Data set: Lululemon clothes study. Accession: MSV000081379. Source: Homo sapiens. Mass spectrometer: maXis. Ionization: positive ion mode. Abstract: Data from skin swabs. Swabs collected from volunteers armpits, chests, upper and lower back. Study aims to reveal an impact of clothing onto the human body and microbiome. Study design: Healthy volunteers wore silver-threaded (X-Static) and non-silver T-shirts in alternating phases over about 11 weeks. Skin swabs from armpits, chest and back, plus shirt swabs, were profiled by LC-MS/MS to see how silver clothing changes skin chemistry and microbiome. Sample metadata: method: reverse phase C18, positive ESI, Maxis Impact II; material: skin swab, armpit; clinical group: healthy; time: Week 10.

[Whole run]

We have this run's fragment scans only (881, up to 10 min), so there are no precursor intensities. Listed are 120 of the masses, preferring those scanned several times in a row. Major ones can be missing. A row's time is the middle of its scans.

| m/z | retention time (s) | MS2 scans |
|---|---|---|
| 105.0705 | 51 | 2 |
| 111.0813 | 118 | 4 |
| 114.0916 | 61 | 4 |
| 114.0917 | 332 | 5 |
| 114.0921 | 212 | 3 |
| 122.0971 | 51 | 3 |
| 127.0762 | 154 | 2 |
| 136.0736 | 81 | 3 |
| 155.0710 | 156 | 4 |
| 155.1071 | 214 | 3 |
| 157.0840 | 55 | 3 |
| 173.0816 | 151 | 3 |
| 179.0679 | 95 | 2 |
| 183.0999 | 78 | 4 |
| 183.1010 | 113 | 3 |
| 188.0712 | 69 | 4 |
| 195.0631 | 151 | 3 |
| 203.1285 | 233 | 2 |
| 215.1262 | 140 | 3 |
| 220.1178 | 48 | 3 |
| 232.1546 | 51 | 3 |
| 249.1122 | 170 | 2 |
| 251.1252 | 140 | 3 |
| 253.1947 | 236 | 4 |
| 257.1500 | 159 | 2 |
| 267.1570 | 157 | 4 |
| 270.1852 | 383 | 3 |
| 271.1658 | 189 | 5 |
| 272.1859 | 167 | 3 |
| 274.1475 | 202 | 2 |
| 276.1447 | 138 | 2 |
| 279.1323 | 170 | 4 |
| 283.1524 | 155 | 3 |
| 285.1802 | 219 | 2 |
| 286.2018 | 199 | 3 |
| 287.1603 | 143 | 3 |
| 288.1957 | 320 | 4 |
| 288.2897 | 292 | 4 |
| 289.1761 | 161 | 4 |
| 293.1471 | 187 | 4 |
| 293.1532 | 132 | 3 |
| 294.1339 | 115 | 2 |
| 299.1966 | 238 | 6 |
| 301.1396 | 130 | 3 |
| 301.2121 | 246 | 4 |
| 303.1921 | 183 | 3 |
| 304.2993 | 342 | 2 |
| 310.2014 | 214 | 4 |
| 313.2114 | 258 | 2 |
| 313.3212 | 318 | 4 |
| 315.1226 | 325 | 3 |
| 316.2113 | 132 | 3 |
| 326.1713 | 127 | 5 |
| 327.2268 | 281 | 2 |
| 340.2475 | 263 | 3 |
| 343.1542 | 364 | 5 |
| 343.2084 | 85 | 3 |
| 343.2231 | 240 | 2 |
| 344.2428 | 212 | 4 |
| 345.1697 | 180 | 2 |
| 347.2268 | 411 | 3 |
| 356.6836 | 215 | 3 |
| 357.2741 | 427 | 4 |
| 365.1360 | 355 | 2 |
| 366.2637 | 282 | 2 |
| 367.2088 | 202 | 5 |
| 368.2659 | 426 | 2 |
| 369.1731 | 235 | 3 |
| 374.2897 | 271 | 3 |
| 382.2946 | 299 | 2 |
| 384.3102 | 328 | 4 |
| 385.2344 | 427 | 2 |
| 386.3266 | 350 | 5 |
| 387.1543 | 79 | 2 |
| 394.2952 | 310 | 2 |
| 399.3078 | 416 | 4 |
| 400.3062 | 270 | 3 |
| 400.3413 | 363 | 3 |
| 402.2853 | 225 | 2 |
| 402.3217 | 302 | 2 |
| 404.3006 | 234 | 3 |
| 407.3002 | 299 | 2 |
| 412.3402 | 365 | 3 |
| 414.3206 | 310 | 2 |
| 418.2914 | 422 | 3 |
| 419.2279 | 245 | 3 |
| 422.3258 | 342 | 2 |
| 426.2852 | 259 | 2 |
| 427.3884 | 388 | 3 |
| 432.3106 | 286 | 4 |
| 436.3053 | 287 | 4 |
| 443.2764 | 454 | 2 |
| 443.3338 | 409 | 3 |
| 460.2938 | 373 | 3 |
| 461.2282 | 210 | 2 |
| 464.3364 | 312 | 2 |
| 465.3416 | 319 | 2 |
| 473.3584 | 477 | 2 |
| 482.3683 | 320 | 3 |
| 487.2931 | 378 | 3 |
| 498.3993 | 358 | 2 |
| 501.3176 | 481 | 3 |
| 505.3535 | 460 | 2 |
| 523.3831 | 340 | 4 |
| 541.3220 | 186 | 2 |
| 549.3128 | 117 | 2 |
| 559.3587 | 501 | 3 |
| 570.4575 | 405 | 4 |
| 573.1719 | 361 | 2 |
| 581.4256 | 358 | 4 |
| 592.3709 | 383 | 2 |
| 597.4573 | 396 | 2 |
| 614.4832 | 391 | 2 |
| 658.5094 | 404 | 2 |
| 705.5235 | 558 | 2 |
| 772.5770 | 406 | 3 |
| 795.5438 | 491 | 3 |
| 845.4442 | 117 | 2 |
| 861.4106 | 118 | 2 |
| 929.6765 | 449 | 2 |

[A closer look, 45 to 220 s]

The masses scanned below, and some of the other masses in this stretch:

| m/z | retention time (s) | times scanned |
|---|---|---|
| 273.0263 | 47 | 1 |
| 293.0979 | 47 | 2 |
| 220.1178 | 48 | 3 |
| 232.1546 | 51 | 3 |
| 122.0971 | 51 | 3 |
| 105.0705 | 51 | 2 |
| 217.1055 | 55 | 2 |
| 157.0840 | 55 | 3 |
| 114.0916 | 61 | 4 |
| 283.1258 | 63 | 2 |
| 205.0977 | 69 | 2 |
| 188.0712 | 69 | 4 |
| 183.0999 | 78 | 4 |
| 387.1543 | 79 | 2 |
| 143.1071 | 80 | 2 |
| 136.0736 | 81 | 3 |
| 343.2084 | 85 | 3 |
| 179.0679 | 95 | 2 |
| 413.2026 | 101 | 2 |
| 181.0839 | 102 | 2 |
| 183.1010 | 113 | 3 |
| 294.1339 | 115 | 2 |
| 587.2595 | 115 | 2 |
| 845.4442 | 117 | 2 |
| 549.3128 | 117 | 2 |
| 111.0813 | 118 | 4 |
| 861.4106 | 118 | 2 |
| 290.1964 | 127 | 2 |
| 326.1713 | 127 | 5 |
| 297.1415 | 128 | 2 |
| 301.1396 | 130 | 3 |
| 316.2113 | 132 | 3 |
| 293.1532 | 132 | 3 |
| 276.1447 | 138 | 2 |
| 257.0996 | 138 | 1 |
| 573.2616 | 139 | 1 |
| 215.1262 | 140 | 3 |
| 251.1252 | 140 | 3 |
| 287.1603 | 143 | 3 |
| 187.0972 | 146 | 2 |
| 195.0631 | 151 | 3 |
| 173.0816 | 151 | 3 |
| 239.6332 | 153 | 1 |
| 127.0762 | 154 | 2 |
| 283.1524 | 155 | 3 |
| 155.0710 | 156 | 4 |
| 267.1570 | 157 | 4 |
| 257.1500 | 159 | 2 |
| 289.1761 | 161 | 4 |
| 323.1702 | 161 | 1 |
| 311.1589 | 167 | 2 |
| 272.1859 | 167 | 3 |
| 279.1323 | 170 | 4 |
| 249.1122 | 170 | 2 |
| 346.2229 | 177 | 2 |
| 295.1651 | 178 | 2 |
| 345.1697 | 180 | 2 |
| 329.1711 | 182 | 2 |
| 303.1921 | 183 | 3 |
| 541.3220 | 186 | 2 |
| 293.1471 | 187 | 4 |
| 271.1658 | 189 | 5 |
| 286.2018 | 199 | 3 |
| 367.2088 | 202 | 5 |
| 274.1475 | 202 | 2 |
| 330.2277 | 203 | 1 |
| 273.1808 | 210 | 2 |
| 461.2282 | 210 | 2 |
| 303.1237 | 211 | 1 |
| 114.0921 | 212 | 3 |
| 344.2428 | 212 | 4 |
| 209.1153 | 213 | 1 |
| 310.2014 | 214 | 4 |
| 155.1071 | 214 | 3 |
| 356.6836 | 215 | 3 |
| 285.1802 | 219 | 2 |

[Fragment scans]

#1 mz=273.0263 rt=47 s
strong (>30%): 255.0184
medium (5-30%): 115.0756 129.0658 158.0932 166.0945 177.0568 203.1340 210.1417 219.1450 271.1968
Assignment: Losses from the precursor: H2O to 255.0184.

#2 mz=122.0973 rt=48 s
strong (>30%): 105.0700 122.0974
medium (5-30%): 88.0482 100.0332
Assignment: Ion formula C8H12N+; adduct and structure open. Estimated probability 0.95.

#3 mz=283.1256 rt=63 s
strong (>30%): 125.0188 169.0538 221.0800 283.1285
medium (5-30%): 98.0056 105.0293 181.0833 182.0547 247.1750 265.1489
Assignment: Tentative composition C11H20N2NaO5+. This ion alone may not settle the call.

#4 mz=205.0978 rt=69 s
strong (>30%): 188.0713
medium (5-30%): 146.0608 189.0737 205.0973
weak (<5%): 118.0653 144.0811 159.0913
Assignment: [M+H]+, C11H12N2O2, NC(Cc1c[nH]c2ccccc12)C(=O)O, Tryptophan [level 2] The isomer O=C(O)CNCc1c[nH]c2ccccc12 fits about as well.

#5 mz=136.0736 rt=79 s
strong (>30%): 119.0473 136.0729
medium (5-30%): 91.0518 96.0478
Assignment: C6H11NNaO+; most likely C6H11NO as [M+Na]+. No structure assigned. Estimated probability 0.91.
Candidates for C6H11NO [M+Na]+, with the chance of each:
- N-isopropylacrylamide, C=CC(=O)NC(C)C (0.44)
- N-but-3-en-2-ylacetamide, C=CC(C)NC(C)=O (0.04)
- something else (0.52)

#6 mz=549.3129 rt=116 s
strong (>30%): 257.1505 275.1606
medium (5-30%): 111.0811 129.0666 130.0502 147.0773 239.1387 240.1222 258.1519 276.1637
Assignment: Ion formula C24H45N4O10+; adduct and structure open. Estimated probability 0.96. Class: Carboxylic acids and derivatives.

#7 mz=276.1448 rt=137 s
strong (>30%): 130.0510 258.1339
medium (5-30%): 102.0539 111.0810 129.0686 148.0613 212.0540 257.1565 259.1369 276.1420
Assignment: C12H22NO6+; most likely C12H21NO6 as [M+H]+. No structure assigned. Estimated probability 0.92.
Candidates for C12H21NO6 [M+H]+, with the chance of each:
- CCCC(O)CCC(=O)NC(CCC(=O)O)C(=O)O (in silico) (0.08)
- 2-(3-hydroxyheptanoylamino)pentanedioic acid, CCCCC(O)CC(=O)NC(CCC(=O)O)C(=O)O (in silico) (0.08)
- something else (0.84)

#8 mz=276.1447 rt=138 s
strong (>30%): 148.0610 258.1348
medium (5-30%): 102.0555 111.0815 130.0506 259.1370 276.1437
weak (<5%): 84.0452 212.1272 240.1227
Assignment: C12H22NO6+; most likely C12H21NO6 as [M+H]+. No structure assigned. Estimated probability 0.99.
Candidates for C12H21NO6 [M+H]+, with the chance of each:
- CCCC(O)CCC(=O)NC(CCC(=O)O)C(=O)O (in silico) (0.08)
- 2-(3-hydroxyheptanoylamino)pentanedioic acid, CCCCC(O)CC(=O)NC(CCC(=O)O)C(=O)O (in silico) (0.08)
- something else (0.84)

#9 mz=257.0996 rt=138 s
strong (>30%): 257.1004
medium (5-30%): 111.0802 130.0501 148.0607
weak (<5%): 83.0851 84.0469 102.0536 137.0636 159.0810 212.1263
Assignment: By mass alone: 102.0536 C4H8NO2+, 83.0851 C6H11+.

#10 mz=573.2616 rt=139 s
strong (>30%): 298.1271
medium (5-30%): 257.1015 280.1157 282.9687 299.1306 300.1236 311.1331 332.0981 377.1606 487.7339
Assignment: Comes out with scan 7, and together they fit one molecule, C12H21NO6, as [M+H]+ there and [2M+Na]+ here. So this ion is probably C24H42N2NaO12+.

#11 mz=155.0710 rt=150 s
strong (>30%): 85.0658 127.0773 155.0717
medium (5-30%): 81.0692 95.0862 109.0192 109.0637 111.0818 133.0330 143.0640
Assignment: Ion formula C8H11O3+; adduct and structure open. Estimated probability 1.00.

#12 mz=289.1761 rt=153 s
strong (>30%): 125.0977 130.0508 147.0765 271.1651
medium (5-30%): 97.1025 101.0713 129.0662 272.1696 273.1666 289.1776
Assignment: C13H25N2O5+; most likely C13H24N2O5 as [M+H]+. No structure assigned. Estimated probability 0.95.
Candidates for C13H24N2O5 [M+H]+, with the chance of each:
- 5-amino-2-(3-hydroxyoctanoylamino)-5-oxopentanoic acid, CCCCCC(O)CC(=O)NC(CCC(N)=O)C(=O)O (in silico) (0.17)
- CCCCC(C)(O)CC(=O)NC(CCC(N)=O)C(=O)O (0.06)
- something else (0.77)

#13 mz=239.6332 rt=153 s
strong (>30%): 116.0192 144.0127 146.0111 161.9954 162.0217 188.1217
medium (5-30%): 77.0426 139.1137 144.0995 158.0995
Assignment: No annotation.

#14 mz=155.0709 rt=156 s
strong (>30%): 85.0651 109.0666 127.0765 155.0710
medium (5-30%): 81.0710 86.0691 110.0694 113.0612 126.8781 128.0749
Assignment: Ion formula C8H11O3+; adduct and structure open. Estimated probability 1.00.

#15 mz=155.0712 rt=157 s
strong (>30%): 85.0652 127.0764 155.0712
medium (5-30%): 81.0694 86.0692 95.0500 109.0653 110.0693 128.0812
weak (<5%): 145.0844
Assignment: Ion formula C8H11O3+; adduct and structure open. Estimated probability 1.00.

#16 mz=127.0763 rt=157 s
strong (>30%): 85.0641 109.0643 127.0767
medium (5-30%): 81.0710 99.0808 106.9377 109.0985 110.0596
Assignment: C7H11O2+; most likely C7H10O2 as [M+H]+. No structure assigned. Estimated probability 0.90.

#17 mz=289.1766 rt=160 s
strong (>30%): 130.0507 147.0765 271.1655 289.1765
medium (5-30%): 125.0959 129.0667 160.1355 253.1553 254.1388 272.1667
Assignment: C13H25N2O5+; most likely C13H24N2O5 as [M+H]+. No structure assigned. Estimated probability 0.98.
Candidates for C13H24N2O5 [M+H]+, with the chance of each:
- 5-amino-2-(3-hydroxyoctanoylamino)-5-oxopentanoic acid, CCCCCC(O)CC(=O)NC(CCC(N)=O)C(=O)O (in silico) (0.17)
- CCCCC(C)(O)CC(=O)NC(CCC(N)=O)C(=O)O (0.06)
- something else (0.77)

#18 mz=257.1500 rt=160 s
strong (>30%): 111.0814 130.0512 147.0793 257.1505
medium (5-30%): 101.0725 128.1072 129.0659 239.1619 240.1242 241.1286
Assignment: C12H21N2O4+; most likely C12H20N2O4 as [M+H]+. No structure assigned. Estimated probability 0.92. Class: Carboxylic acids and derivatives.
Candidates for C12H20N2O4 [M+H]+, with the chance of each:
- N(2)-[(2E)-3-methylhex-2-enoyl]-glutamine, CCCC(C)=CC(=O)NC(CCC(N)=O)C(=O)O (0.22)
- 5-amino-2-(hept-2-enoylamino)-5-oxopentanoic acid, CCCCC=CC(=O)NC(CCC(N)=O)C(=O)O (in silico) (0.12)
- something else (0.66)

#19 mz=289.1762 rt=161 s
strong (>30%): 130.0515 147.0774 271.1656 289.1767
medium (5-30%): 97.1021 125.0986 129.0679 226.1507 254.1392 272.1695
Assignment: C13H25N2O5+; most likely C13H24N2O5 as [M+H]+. No structure assigned. Estimated probability 0.94.
Candidates for C13H24N2O5 [M+H]+, with the chance of each:
- 5-amino-2-(3-hydroxyoctanoylamino)-5-oxopentanoic acid, CCCCCC(O)CC(=O)NC(CCC(N)=O)C(=O)O (in silico) (0.17)
- CCCCC(C)(O)CC(=O)NC(CCC(N)=O)C(=O)O (0.06)
- something else (0.77)

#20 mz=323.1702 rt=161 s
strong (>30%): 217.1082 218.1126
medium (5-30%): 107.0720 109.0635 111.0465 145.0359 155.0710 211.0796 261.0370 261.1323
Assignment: Tentative formulas, best first: C14H27O8+, score 0.43.

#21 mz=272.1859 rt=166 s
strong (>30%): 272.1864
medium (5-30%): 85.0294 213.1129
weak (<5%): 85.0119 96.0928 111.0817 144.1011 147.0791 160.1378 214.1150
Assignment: [M+H]+ of CAR 7:1, C14H25NO4 (rule-based lipid annotation). Double-bond position and branching are not determined.

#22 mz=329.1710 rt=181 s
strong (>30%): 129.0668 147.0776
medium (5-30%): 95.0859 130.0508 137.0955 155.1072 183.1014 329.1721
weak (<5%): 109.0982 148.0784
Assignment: Ion formula C15H25N2O6+; adduct and structure open. Estimated probability 0.95. Class: Carboxylic acids and derivatives.

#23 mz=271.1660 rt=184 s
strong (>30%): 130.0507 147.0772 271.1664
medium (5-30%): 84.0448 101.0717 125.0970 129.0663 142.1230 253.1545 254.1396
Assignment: C13H22N2O4, seen as [M+H]+: FA 8:1 amide of glutamine.

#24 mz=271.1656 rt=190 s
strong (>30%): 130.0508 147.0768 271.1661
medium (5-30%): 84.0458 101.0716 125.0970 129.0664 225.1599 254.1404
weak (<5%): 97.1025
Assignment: Ion formula C13H23N2O4+; adduct and structure open. Estimated probability 1.00.

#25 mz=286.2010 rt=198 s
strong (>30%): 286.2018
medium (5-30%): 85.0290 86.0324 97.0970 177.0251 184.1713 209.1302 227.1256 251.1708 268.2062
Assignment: acylcarnitine; CAR 8:1; C15H27NO4; [M+H]+.

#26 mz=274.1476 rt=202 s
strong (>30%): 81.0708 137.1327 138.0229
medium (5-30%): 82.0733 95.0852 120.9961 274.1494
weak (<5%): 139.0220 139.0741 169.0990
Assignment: C13H24NO3S+; most likely C13H23NO3S as [M+H]+. No structure assigned. Estimated probability 0.95.
Candidates for C13H23NO3S [M+H]+, with the chance of each:
- CC1(C)C2CCC1(C)C(NC(=O)CS(C)(=O)=O)C2 (in silico) (0.14)
- something else (0.86)

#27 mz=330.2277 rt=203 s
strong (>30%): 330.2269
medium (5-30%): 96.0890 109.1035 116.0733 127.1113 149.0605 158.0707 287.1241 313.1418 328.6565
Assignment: [M+H]+ of CAR 10:1;O, C17H31NO5 (rule-based lipid annotation).

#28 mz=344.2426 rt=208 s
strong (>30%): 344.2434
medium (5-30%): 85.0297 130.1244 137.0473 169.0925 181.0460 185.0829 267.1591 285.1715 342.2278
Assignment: acylcarnitine; CAR 11:1;O; C18H33NO5; [M+H]+.

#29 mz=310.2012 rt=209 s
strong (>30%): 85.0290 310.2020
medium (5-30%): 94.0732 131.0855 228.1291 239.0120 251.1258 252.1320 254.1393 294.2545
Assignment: Level 3: CAR 10:3 | C17H27NO4 | [M+H]+.

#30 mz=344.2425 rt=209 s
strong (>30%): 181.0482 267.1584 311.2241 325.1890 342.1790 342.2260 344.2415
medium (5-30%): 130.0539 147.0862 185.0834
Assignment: Tentative composition C18H34NO5+. This scan alone may not settle the call.

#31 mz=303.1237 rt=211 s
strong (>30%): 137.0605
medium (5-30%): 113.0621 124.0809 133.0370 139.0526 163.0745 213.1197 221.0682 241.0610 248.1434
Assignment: Tentative composition C17H19O5+. Some main peaks are unassigned, so the spectrum may be mixed.

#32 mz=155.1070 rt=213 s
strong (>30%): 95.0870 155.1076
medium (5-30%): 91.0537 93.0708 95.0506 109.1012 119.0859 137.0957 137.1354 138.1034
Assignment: C9H15O2+; most likely C9H14O2 as [M+H]+. No structure assigned. Estimated probability 0.94. Class: Lactones.
Candidates for C9H14O2 [M+H]+, with the chance of each:
- Octahydrocoumarin, trans-(-)-, O=C1CCC2CCCCC2O1 (0.33)
- 5-pent-1-enyloxolan-2-one, CCCC=CC1CCC(=O)O1 (0.18)
- 5-(3-methylbut-1-enyl)oxolan-2-one, CC(C)C=CC1CCC(=O)O1 (0.05)
- 5-(2,2-dimethylcyclopropyl)oxolan-2-one, CC1(C)CC1C1CCC(=O)O1 (0.03)
- something else (0.41)

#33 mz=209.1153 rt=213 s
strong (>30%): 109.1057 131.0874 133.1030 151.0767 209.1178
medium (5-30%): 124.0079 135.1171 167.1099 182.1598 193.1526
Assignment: Tentative composition C12H17O3+. This scan alone may not settle the call. Some main peaks are unassigned, so the spectrum may be mixed.

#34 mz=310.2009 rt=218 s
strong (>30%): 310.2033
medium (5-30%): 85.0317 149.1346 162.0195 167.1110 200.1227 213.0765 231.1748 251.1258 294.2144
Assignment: Losses from the precursor: C3H9N to 251.1258. Tentative composition C17H28NO4+.

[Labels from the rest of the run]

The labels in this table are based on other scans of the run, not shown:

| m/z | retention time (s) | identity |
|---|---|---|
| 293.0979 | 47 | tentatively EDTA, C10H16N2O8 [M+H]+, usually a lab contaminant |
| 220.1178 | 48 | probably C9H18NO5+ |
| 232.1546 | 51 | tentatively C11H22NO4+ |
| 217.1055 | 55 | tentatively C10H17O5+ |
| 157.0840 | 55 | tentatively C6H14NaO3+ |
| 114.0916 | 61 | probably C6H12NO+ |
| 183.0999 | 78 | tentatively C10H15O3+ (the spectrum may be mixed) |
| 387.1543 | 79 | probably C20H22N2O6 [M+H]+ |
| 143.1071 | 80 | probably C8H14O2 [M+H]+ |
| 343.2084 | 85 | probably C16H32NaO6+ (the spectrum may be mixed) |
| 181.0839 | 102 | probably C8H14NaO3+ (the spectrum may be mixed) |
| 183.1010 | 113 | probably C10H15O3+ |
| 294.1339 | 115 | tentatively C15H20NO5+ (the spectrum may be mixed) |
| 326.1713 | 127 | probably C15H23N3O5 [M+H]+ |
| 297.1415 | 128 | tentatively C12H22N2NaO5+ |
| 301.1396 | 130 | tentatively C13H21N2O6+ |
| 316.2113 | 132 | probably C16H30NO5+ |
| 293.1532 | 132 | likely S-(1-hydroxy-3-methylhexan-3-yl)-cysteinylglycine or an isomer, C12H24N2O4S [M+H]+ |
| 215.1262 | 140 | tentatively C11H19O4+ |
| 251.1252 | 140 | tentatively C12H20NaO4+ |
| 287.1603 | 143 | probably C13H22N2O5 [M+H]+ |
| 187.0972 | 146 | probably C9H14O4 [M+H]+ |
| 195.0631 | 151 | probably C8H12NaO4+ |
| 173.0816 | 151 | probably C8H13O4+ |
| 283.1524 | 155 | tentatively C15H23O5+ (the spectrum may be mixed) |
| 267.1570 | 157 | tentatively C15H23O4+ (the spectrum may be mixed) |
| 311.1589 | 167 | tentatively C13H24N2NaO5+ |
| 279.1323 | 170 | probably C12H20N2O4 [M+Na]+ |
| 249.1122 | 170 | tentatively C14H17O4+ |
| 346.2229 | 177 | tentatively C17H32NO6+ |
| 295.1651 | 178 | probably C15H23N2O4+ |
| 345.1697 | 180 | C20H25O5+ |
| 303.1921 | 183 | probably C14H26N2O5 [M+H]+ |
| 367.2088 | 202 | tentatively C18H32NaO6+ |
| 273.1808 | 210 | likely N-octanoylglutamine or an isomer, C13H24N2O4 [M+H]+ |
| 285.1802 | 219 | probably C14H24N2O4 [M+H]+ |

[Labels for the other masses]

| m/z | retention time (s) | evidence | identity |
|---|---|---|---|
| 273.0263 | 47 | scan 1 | no label |
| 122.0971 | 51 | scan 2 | C8H12N+ |
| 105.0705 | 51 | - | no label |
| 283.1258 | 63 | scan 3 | tentatively C11H20N2NaO5+ |
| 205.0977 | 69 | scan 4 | putatively Tryptophan or an isomer, C11H12N2O2 [M+H]+ |
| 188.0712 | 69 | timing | probably [M+H-NH3]+ of the molecule that gives 205.0977 (putatively Tryptophan or an isomer) |
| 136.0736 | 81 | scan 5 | probably C6H11NO [M+Na]+ |
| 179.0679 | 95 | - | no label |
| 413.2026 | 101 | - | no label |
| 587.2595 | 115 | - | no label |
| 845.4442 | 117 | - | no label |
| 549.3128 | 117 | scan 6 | C24H45N4O10+ |
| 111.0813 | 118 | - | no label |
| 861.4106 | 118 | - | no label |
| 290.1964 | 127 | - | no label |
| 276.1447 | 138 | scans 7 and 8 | probably C12H21NO6 [M+H]+ |
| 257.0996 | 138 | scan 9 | no label |
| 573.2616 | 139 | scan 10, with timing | probably [2M+Na]+ of the molecule that gives 276.1447 (C12H21NO6) |
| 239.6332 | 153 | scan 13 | no label |
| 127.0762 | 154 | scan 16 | probably C7H10O2 [M+H]+ |
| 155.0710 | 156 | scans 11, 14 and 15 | C8H11O3+ |
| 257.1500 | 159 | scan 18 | probably C12H20N2O4 [M+H]+ |
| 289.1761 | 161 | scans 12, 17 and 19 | probably C13H24N2O5 [M+H]+ |
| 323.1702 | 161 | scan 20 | no label |
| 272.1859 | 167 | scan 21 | CAR 7:1, C14H25NO4 [M+H]+ |
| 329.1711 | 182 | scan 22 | C15H25N2O6+ |
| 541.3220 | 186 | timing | probably [2M+H]+ of the molecule that gives 271.1658 (putatively FA 8:1 amide of glutamine) |
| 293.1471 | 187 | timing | probably [M+Na]+ of the molecule that gives 271.1658 (putatively FA 8:1 amide of glutamine) |
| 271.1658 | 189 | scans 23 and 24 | putatively FA 8:1 amide of glutamine, C13H22N2O4 [M+H]+ |
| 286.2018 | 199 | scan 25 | CAR 8:1, C15H27NO4 [M+H]+ |
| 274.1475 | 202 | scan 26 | probably C13H23NO3S [M+H]+ |
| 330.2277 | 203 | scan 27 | CAR 10:1;O, C17H31NO5 [M+H]+ |
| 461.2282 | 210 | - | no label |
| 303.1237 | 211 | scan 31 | tentatively C17H19O5+ (the spectrum may be mixed) |
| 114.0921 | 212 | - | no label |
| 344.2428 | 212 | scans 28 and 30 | CAR 11:1;O, C18H33NO5 [M+H]+ |
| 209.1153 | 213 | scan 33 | tentatively C12H17O3+ (the spectrum may be mixed) |
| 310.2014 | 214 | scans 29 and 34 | CAR 10:3, C17H27NO4 [M+H]+ |
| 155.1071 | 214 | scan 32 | probably C9H14O2 [M+H]+ |
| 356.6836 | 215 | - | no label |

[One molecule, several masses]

- At 69 s, 2 masses probably come from one molecule, putatively Tryptophan or an isomer (C11H12N2O2): 205.0977 [M+H]+ and 188.0712 [M+H-NH3]+.
- At 138 s, 2 masses probably come from one molecule, C12H21NO6: 276.1447 [M+H]+ and 573.2616 [2M+Na]+.
- At 189 s, 3 masses probably come from one molecule, putatively FA 8:1 amide of glutamine (C13H22N2O4): 271.1658 [M+H]+, 293.1471 [M+Na]+ and 541.3220 [2M+H]+.